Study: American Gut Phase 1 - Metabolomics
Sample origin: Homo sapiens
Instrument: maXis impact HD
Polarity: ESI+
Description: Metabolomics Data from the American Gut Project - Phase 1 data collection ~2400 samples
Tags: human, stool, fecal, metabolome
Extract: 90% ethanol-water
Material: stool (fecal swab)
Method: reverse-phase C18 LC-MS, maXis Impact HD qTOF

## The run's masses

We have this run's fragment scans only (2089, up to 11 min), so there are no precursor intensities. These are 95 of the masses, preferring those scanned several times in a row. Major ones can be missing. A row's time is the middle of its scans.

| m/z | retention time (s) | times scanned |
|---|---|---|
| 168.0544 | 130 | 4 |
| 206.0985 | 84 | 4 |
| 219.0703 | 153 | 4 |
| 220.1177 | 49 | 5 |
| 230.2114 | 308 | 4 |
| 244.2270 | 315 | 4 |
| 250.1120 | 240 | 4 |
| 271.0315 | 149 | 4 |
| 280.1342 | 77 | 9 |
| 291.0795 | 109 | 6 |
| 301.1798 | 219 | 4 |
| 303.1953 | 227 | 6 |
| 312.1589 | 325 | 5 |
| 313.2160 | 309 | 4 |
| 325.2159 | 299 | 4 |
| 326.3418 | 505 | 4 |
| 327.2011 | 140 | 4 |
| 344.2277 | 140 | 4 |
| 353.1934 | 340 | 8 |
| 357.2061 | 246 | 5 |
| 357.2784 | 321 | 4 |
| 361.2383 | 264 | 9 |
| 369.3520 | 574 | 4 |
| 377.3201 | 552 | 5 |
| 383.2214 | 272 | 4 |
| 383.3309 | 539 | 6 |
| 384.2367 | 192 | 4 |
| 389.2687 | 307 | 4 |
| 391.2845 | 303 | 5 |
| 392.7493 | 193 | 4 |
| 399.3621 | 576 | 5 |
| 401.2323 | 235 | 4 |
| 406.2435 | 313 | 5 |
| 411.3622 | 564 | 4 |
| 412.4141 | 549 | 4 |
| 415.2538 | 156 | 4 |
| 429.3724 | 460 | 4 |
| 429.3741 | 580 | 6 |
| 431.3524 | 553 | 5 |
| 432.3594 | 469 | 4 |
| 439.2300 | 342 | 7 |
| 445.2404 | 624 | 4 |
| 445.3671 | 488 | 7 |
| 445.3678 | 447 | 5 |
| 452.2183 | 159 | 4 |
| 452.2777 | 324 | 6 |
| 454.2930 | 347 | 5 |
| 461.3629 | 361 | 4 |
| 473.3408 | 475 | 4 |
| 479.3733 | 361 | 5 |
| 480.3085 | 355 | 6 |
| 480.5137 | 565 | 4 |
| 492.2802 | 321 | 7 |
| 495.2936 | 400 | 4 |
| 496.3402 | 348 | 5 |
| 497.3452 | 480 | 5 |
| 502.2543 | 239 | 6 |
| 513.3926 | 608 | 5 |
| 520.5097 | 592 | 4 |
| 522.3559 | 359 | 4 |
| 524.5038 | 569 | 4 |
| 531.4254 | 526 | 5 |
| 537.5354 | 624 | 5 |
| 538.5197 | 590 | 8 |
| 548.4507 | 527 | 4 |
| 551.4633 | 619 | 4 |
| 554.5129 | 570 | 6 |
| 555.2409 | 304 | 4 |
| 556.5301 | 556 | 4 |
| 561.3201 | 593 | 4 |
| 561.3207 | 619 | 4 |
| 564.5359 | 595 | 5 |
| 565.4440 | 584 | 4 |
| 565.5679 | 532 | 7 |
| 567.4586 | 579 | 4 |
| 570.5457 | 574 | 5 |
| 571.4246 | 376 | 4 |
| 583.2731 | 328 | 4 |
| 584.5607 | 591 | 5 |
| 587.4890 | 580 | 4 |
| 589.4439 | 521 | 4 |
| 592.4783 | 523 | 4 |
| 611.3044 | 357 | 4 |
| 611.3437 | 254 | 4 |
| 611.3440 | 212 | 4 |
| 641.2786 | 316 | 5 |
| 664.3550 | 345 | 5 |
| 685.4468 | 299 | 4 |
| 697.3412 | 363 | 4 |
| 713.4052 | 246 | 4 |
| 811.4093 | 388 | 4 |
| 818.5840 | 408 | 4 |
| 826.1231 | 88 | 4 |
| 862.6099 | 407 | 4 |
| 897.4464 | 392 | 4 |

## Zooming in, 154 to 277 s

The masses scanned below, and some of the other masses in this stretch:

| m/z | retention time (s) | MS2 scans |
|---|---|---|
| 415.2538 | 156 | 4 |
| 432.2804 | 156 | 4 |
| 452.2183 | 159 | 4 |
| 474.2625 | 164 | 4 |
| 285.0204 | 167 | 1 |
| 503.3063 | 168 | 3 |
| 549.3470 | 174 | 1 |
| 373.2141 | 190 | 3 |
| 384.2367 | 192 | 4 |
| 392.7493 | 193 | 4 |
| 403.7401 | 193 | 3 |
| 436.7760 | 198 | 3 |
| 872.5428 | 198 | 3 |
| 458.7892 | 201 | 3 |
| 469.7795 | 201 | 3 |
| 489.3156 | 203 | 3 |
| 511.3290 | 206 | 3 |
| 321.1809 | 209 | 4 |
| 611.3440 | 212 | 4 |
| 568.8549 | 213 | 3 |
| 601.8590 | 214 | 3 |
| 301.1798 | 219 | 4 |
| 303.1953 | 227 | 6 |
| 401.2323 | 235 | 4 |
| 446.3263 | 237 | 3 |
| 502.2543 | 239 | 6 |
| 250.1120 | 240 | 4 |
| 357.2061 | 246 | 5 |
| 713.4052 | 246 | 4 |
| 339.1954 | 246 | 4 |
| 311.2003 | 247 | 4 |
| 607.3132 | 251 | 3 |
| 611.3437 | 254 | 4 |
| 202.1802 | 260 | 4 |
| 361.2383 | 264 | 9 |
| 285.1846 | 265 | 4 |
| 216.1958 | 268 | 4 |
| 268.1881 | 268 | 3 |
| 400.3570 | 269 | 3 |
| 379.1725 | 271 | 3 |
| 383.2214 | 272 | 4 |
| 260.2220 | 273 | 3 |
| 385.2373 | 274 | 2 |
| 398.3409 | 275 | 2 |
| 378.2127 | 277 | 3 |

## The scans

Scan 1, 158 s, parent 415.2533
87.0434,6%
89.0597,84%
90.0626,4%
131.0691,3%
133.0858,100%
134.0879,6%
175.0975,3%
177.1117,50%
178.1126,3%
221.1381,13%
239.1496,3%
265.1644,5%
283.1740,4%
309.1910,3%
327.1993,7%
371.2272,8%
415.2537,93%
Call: Putatively Nonaethylene glycol (C18H38O10, [M+H]+): OCCOCCOCCOCCOCCOCCOCCOCCOCCO A positional isomer or stereoisomer could give the same spectrum. Belongs to Organic oxygen compounds / Organooxygen compounds.
Peak formulas, by exact mass:
  87.0434 = C4H7O2+
  89.0597 = C4H9O2+ (piece *CCOCCO)
  131.0691 = C6H11O3+
  133.0858 = C6H13O3+ (piece *CCOCCOCCO)
  177.1117 = C8H17O4+ (piece *CCOCCOCCOCCO)
  221.1381 = C10H21O5+ (piece *CCOCCOCCOCCOCCO)
  239.1496 = C10H23O6+ (piece *OCCOCCOCCOCCOCCO)
  265.1644 = C12H25O6+ (piece *CCOCCOCCOCCOCCOCCO)
  283.1740 = C12H27O7+ (piece *OCCOCCOCCOCCOCCOCCO)
  309.1910 = C14H29O7+ (piece *CCOCCOCCOCCOCCOCCOCCO)
  327.1993 = C14H31O8+ (piece *OCCOCCOCCOCCOCCOCCOCCO)
  371.2272 = C16H35O9+ loss of C2H4O
  415.2537 = C18H39O10+ precursor

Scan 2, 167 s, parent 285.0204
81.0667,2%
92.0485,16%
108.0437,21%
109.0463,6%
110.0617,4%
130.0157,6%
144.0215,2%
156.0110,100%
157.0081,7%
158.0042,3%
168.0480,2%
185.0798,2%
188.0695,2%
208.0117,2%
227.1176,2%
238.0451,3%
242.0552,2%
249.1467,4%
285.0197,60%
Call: Level 3: C10H9ClN4O2S | [M+H]+ | Sulfachloropyridazine or isomer | c1(Cl)ccc(NS(=O)(=O)c2ccc(N)cc2)nn1 Ambiguous: Sulfaclozine (Nc1ccc(S(=O)(=O)Nc2cncc(Cl)n2)cc1) fits too. Class: Benzenoids > Benzene and substituted derivatives.
Peak formulas, by exact mass:
  92.0485 = C6H6N+ loss of C4H4ClN3O2S
  108.0437 = C6H6NO+ loss of C4H4ClN3OS
  130.0157 = C4H5ClN3+ loss of C6H5NO2S
  156.0110 = C6H6NO2S+ loss of C4H4ClN3
  285.0197 = C10H10ClN4O2S+ precursor

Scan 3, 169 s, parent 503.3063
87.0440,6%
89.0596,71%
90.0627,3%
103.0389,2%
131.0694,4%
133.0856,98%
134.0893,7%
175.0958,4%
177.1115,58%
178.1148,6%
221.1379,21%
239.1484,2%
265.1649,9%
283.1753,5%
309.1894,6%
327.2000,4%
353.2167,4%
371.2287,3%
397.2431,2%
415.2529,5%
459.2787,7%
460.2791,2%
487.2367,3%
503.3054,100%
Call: Neutral formula C22H46O12 ([M+H]+); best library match undecaethylene glycol, SMILES OCCOCCOCCOCCOCCOCCOCCOCCOCCOCCOCCO. Compound class: Organic oxygen compounds > Organooxygen compounds.
Peak formulas, by exact mass:
  87.0440 = C4H7O2+
  89.0596 = C4H9O2+ (piece *CCOCCO)
  131.0694 = C6H11O3+
  133.0856 = C6H13O3+ (piece *CCOCCOCCO)
  175.0958 = C8H15O4+
  177.1115 = C8H17O4+ (piece *CCOCCOCCOCCO)
  221.1379 = C10H21O5+ (piece *CCOCCOCCOCCOCCO)
  239.1484 = C10H23O6+ (piece *OCCOCCOCCOCCOCCO)
  265.1649 = C12H25O6+ (piece *CCOCCOCCOCCOCCOCCO)
  283.1753 = C12H27O7+ (piece *OCCOCCOCCOCCOCCOCCO)
  327.2000 = C14H31O8+ (piece *OCCOCCOCCOCCOCCOCCOCCO)
  503.3054 = C22H47O12+ precursor

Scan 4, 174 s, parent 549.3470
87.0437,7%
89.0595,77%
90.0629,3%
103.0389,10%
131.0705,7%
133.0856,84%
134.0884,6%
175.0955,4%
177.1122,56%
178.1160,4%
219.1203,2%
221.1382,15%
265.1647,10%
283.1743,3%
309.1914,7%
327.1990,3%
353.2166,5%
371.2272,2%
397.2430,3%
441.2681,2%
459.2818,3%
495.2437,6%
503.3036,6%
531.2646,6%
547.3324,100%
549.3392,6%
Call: Low-mass fragments fit 131.0705 C6H11O3+, 103.0389 C4H7O3+, 89.0595 C4H9O2+, 87.0437 C4H7O2+.

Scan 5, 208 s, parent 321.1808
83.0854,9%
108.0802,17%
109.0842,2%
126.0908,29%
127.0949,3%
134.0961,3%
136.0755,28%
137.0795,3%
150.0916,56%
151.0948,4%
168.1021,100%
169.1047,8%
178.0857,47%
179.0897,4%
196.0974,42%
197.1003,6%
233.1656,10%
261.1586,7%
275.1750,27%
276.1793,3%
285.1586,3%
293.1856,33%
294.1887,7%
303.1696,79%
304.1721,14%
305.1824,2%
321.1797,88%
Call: Composition C17H25N2O4+; not identified further. Confidence 1.00.
Peak formulas, by exact mass:
  83.0854 = C6H11+
  108.0802 = C7H10N+
  126.0908 = C7H12NO+ loss of C10H13NO3
  136.0755 = C8H10NO+ loss of C9H15NO3
  150.0916 = C9H12NO+ loss of C8H13NO3
  168.1021 = C9H14NO2+ loss of C8H11NO2
  178.0857 = C10H12NO2+ loss of C7H13NO2
  196.0974 = C10H14NO3+ loss of C7H11NO
  233.1656 = C14H21N2O+ loss of C3H4O3
  261.1586 = C15H21N2O2+ loss of C2H4O2
  275.1750 = C16H23N2O2+ loss of CH2O2
  293.1856 = C16H25N2O3+ loss of CO
  303.1696 = C17H23N2O3+ loss of H2O
  321.1797 = C17H25N2O4+ precursor

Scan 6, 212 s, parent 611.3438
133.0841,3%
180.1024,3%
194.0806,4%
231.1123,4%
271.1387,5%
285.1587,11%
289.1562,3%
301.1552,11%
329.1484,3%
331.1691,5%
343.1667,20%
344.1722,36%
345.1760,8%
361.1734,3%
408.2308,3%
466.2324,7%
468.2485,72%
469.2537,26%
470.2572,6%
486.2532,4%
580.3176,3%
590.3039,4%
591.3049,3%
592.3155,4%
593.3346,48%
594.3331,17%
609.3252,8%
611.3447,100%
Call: Likely formula C33H46N4O7 ([M+H]+, ion C33H47N4O7+). Confidence 0.96. Likely class: Tetrapyrroles and derivatives.
Ranked candidates for C33H46N4O7 [M+H]+:
  CCC1C(C=C2NC(Cc3[nH]c(CC4NC(=O)C(C(C)O)=C4C)c(C)c3CCC(=O)O)=C(CCC(=O)O)C2C)NC(=O)C1C, p=0.06
  CC=C1C(O)NC(Cc2[nH]c(C=c3[nH]c(=C(O)C4NC(=O)C(C)C4CC)c(C)c3CCC(=O)O)c(CCC(=O)O)c2C)C1C, p=0.06
  other, p=0.88
Peak formulas, by exact mass:
  180.1024 = C10H14NO2+
  194.0806 = C10H12NO3+
  231.1123 = C13H15N2O2+
  271.1387 = C11H19N4O4+
  285.1587 = C17H21N2O2+
  301.1552 = C17H21N2O3+
  331.1691 = C23H23O2+
  344.1722 = C19H24N2O4+•
  466.2324 = C26H32N3O5+ loss of C7H15NO2
  468.2485 = C26H34N3O5+ loss of C7H13NO2
  593.3346 = C33H45N4O6+ loss of H2O
  611.3447 = C33H47N4O7+ precursor

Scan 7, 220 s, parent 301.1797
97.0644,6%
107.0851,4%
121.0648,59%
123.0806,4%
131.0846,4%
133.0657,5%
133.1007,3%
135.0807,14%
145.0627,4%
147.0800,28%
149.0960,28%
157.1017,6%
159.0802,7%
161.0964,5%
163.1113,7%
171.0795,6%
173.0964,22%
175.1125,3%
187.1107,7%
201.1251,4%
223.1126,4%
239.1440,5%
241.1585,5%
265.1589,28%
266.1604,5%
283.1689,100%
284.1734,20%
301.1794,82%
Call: Composition C19H25O3+; not identified further. Confidence 1.00. Likely class: Steroids and steroid derivatives.
Peak formulas, by exact mass:
  97.0644 = C6H9O+
  121.0648 = C8H9O+ loss of C11H16O2
  135.0807 = C9H11O+ loss of C10H14O2
  147.0800 = C10H11O+ loss of C9H14O2
  149.0960 = C10H13O+ loss of C9H12O2
  157.1017 = C12H13+ loss of C7H12O3
  159.0802 = C11H11O+ loss of C8H14O2
  161.0964 = C11H13O+ loss of C8H12O2
  163.1113 = C11H15O+ loss of C8H10O2
  171.0795 = C12H11O+ loss of C7H14O2
  173.0964 = C12H13O+ loss of C7H12O2
  187.1107 = C13H15O+ loss of C6H10O2
  239.1440 = C17H19O+ loss of C2H6O2
  241.1585 = C17H21O+ loss of C2H4O2
  265.1589 = C19H21O+ loss of 2 H2O
  283.1689 = C19H23O2+ loss of H2O
  301.1794 = C19H25O3+ precursor

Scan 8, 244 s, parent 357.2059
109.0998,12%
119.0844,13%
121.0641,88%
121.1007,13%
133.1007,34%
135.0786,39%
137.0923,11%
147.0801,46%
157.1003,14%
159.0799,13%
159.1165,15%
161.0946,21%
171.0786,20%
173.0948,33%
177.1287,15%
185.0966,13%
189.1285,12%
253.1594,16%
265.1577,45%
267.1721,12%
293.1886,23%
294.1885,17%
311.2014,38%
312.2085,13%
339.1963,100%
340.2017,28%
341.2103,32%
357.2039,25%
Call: Composition C22H29O4+; not identified further. Confidence 1.00. Likely class: Steroids and steroid derivatives.
Peak formulas, by exact mass:
  119.0844 = C9H11+
  121.0641 = C8H9O+
  121.1007 = C9H13+
  133.1007 = C10H13+
  147.0801 = C10H11O+
  157.1003 = C12H13+
  159.0799 = C11H11O+ loss of C11H18O3
  159.1165 = C12H15+ loss of C10H14O4
  173.0948 = C12H13O+ loss of C10H16O3
  185.0966 = C13H13O+ loss of C9H16O3
  253.1594 = C18H21O+ loss of C4H8O3
  265.1577 = C19H21O+ loss of C3H8O3
  293.1886 = C21H25O+ loss of CH2O2 + H2O
  311.2014 = C21H27O2+ loss of CH2O2
  312.2085 = C21H28O2+•
  339.1963 = C22H27O3+ loss of H2O
  357.2039 = C22H29O4+ precursor

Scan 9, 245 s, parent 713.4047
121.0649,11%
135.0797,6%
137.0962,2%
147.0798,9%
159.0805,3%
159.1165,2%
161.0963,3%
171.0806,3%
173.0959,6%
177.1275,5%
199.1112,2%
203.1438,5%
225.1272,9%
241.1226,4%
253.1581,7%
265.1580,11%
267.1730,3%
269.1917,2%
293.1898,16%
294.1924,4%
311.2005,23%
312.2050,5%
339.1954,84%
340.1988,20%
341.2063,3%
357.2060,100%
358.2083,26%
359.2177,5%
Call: Composition C44H57O8+; not identified further. Confidence 0.94. Likely class: Steroids and steroid derivatives.
Peak formulas, by exact mass:
  121.0649 = C8H9O+
  135.0797 = C9H11O+
  147.0798 = C10H11O+
  173.0959 = C12H13O+
  177.1275 = C12H17O+
  203.1438 = C14H19O+
  225.1272 = C16H17O+
  253.1581 = C18H21O+
  265.1580 = C19H21O+
  293.1898 = C21H25O+
  311.2005 = C21H27O2+
  339.1954 = C22H27O3+
  357.2060 = C22H29O4+

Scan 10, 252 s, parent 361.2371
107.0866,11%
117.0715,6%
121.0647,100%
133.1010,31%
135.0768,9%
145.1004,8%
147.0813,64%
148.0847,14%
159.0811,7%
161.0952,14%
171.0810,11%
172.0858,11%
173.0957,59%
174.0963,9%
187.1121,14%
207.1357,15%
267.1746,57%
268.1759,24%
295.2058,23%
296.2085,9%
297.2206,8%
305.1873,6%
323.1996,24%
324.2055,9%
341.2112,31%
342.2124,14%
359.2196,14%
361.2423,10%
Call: Likely formula C22H32O4 ([M+H]+, ion C22H33O4+). Confidence 0.94.
Peak formulas, by exact mass:
  121.0647 = C8H9O+
  133.1010 = C10H13+
  145.1004 = C11H13+
  159.0811 = C11H11O+
  161.0952 = C11H13O+
  171.0810 = C12H11O+ loss of C10H22O3
  173.0957 = C12H13O+ loss of C10H20O3
  187.1121 = C13H15O+ loss of C9H18O3
  267.1746 = C19H23O+
  295.2058 = C21H27O+
  297.2206 = C21H29O+ loss of CH2O2 + H2O

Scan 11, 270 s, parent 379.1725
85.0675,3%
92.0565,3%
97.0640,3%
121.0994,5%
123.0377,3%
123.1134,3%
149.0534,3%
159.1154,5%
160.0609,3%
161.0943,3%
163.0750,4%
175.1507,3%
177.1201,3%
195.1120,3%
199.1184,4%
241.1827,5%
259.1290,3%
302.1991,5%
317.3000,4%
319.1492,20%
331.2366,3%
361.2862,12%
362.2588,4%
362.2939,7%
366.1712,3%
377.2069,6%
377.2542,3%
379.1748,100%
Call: Unassigned.

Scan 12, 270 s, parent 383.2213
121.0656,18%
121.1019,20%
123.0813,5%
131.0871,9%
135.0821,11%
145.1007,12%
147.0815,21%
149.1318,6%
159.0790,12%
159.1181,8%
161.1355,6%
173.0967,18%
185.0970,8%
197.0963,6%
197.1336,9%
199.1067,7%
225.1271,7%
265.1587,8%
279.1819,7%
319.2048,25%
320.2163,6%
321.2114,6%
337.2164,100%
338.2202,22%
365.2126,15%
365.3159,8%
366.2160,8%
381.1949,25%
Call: Likely formula C24H30O4 ([M+H]+, ion C24H31O4+). Confidence 0.72.
Ranked candidates for C24H30O4 [M+H]+:
  3,12-Dioxochola-1,4,9(11)-trien-24-oic Acid, CC(CCC(=O)O)C1CCC2C3CCC4=CC(=O)C=CC4(C)C3=CC(=O)C12C, p=0.29
  other, p=0.71
Peak formulas, by exact mass:
  121.1019 = C9H13+
  145.1007 = C11H13+
  149.1318 = C11H17+
  173.0967 = C12H13O+
  197.0963 = C14H13O+ loss of C10H18O3
  225.1271 = C16H17O+ loss of C8H14O3
  265.1587 = C19H21O+ loss of C5H10O3
  319.2048 = C23H27O+ loss of CH2O2 + H2O
  337.2164 = C23H29O2+ loss of CH2O2
  365.2126 = C24H29O3+ loss of H2O

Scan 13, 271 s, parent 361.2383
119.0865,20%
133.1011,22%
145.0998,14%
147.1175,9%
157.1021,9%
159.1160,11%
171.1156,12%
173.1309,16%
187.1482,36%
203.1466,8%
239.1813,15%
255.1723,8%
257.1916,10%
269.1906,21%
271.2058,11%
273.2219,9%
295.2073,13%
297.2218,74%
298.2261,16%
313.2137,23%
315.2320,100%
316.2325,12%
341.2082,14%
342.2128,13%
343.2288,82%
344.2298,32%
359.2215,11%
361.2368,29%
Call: Composition C22H33O4+; not identified further. A better scan would help confirm this. Confidence 0.98.
Peak formulas, by exact mass:
  133.1011 = C10H13+
  147.1175 = C11H15+
  159.1160 = C12H15+
  171.1156 = C13H15+ loss of C9H18O4
  187.1482 = C14H19+ loss of C8H14O4
  255.1723 = C18H23O+ loss of C4H10O3
  269.1906 = C19H25O+ loss of C3H8O3
  271.2058 = C19H27O+ loss of C3H6O3
  273.2219 = C19H29O+ loss of C3H4O3
  297.2218 = C21H29O+ loss of CH2O2 + H2O
  313.2137 = C21H29O2+ loss of CH4O2
  315.2320 = C21H31O2+ loss of CH2O2
  361.2368 = C22H33O4+ precursor

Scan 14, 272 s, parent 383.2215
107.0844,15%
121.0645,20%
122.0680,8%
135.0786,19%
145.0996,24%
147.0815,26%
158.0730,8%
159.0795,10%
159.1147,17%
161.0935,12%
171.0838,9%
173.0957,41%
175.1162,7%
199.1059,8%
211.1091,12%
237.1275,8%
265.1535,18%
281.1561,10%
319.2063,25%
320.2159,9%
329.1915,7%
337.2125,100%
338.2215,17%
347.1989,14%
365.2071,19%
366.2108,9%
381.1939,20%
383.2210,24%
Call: Composition C24H31O4+; not identified further. A better scan would help confirm this.

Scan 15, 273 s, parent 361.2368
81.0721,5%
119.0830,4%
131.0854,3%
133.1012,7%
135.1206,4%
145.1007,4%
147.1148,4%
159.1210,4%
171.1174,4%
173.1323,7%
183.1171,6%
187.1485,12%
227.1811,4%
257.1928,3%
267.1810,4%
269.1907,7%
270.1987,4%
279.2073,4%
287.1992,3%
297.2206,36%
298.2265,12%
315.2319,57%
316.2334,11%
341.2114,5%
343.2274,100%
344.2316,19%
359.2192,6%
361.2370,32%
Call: Composition C22H33O4+; not identified further. Confidence 1.00.
Peak formulas, by exact mass:
  133.1012 = C10H13+
  145.1007 = C11H13+
  173.1323 = C13H17+ loss of C9H16O4
  183.1171 = C14H15+ loss of C8H18O4
  187.1485 = C14H19+ loss of C8H14O4
  269.1907 = C19H25O+ loss of C3H8O3
  297.2206 = C21H29O+ loss of CH2O2 + H2O
  315.2319 = C21H31O2+ loss of CH2O2
  343.2274 = C22H31O3+ loss of H2O
  361.2370 = C22H33O4+ precursor

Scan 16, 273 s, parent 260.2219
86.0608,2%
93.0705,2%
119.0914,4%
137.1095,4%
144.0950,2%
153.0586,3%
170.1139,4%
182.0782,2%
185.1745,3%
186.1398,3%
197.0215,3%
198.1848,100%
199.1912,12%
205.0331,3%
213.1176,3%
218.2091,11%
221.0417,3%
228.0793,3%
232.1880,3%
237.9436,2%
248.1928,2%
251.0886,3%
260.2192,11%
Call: Likely formula C14H29NO3 ([M+H]+, ion C14H30NO3+). A better scan would help confirm this. Confidence 0.77.
Ranked candidates for C14H29NO3 [M+H]+:
  N-[2-(2-hydroxyethoxy)ethyl]decanamide, CCCCCCCCCC(=O)NCCOCCO, p=0.14
  N-[2-(2-hydroxyethoxy)ethyl]-N-octylacetamide, CCCCCCCCN(CCOCCO)C(C)=O, p=0.05
  N-[3-(2-hydroxyethoxy)propyl]nonanamide, CCCCCCCCC(=O)NCCCOCCO, p=0.04
  other, p=0.77
Peak formulas, by exact mass:
  198.1848 = C12H24NO+ loss of C2H6O2
  260.2192 = C14H30NO3+ precursor

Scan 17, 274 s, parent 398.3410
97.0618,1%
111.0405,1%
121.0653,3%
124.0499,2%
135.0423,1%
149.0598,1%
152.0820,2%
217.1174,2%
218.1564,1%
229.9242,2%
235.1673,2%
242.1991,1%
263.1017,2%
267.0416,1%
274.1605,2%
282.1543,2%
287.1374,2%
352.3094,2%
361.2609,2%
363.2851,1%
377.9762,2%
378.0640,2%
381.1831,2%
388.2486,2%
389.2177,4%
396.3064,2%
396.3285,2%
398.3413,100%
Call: Composition C27H44NO+; not identified further. A better scan would help confirm this.

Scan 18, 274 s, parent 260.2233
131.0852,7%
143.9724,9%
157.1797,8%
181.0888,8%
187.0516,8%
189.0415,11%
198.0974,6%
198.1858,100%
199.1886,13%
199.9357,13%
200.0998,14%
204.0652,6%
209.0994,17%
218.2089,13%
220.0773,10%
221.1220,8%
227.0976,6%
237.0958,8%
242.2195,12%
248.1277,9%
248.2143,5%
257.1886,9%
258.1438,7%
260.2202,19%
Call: Ion formula probably C14H30NO3+. A better scan would help confirm this.

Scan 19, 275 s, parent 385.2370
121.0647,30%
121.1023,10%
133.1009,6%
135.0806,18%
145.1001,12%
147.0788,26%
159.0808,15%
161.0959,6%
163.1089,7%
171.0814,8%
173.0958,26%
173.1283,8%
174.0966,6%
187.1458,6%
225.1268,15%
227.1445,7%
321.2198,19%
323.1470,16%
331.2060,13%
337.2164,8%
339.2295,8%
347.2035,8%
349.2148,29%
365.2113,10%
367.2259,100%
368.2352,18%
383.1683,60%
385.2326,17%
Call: Likely formula C24H32O4 ([M+H]+, ion C24H33O4+). Confidence 0.92.
Ranked candidates for C24H32O4 [M+H]+:
  CC(CCC(=O)O)C1CCC2C3CCC4=CC(=O)C=CC4(C)C3CC(=O)C12C, p=0.29
  CC12C=CC(=O)C=C1CCC1C2CCC2(C)C1C1CCC1C2(O)CCC(=O)O, p=0.07
  other, p=0.64
Peak formulas, by exact mass:
  121.0647 = C8H9O+
  133.1009 = C10H13+
  135.0806 = C9H11O+
  145.1001 = C11H13+
  159.0808 = C11H11O+
  161.0959 = C11H13O+
  173.0958 = C12H13O+
  225.1268 = C16H17O+ loss of C8H16O3
  321.2198 = C23H29O+ loss of CH2O2 + H2O
  331.2060 = C24H27O+ loss of 3 H2O
  337.2164 = C23H29O2+ loss of CH4O2
  339.2295 = C23H31O2+ loss of CH2O2
  349.2148 = C24H29O2+ loss of 2 H2O
  367.2259 = C24H31O3+ loss of H2O
  368.2352 = C24H32O3+•
  385.2326 = C24H33O4+ precursor

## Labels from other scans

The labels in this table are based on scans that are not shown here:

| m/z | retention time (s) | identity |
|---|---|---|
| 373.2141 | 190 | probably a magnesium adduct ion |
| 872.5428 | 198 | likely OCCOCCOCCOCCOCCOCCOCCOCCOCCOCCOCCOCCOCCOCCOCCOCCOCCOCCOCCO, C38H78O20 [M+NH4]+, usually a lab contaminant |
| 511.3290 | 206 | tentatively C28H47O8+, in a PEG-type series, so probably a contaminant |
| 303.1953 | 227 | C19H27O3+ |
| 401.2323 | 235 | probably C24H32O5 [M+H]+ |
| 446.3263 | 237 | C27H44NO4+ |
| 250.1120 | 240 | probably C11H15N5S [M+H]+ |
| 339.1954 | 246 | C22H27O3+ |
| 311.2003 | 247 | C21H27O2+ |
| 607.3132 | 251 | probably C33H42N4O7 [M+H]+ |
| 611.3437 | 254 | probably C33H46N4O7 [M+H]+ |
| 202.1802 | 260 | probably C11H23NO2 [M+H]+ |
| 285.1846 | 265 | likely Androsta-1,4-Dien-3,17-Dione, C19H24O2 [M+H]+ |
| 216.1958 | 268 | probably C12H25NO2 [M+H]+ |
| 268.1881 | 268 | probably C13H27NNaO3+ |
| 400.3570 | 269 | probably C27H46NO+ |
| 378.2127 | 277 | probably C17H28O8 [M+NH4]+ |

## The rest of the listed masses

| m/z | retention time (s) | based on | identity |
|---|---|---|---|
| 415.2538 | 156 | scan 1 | putatively Nonaethylene glycol, C18H38O10 [M+H]+, usually a lab contaminant |
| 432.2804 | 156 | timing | probably [M+NH4]+ of the molecule that gives 415.2538 (putatively Nonaethylene glycol), usually a lab contaminant |
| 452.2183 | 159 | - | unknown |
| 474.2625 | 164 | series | probably a PEG-type polymer or detergent, in a series 44.026 Da apart in neutral mass |
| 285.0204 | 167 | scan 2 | tentatively Sulfachloropyridazine or an isomer, C10H9ClN4O2S [M+H]+, often an added standard |
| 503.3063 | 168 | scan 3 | putatively undecaethylene glycol, C22H46O12 [M+H]+, usually a lab contaminant |
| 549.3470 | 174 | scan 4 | unknown |
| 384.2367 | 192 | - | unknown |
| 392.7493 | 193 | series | probably a PEG-type polymer or detergent, in a series 44.026 Da apart in neutral mass |
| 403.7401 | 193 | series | probably a PEG-type polymer or detergent, in a series 44.026 Da apart in neutral mass |
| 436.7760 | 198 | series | probably a PEG-type polymer or detergent, in a series 44.026 Da apart in neutral mass |
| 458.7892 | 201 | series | probably a PEG-type polymer or detergent, in a series 44.026 Da apart in neutral mass |
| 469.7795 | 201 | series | probably a PEG-type polymer or detergent, in a series 44.026 Da apart in neutral mass |
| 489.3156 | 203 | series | probably a PEG-type polymer or detergent, in a series 44.026 Da apart in neutral mass |
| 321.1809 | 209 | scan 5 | C17H25N2O4+ |
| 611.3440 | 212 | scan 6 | probably C33H46N4O7 [M+H]+ |
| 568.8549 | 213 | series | probably a PEG-type polymer or detergent, in a series 44.026 Da apart in neutral mass |
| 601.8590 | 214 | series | probably a PEG-type polymer or detergent, in a series 44.026 Da apart in neutral mass |
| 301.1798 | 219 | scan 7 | C19H25O3+ |
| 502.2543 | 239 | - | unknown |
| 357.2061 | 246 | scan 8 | C22H29O4+ |
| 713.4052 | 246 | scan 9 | C44H57O8+ |
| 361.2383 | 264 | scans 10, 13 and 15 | probably C22H32O4 [M+H]+ |
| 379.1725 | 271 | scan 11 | unknown |
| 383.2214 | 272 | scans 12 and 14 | probably C24H30O4 [M+H]+ |
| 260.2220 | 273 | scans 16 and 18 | probably C14H29NO3 [M+H]+ |
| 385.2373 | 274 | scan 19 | probably C24H32O4 [M+H]+ |
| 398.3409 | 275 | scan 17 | probably C27H44NO+ |

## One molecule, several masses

- At 156 s, 2 masses probably come from one molecule, putatively Nonaethylene glycol (C18H38O10), usually a lab contaminant: 415.2538 [M+H]+ and 432.2804 [M+NH4]+.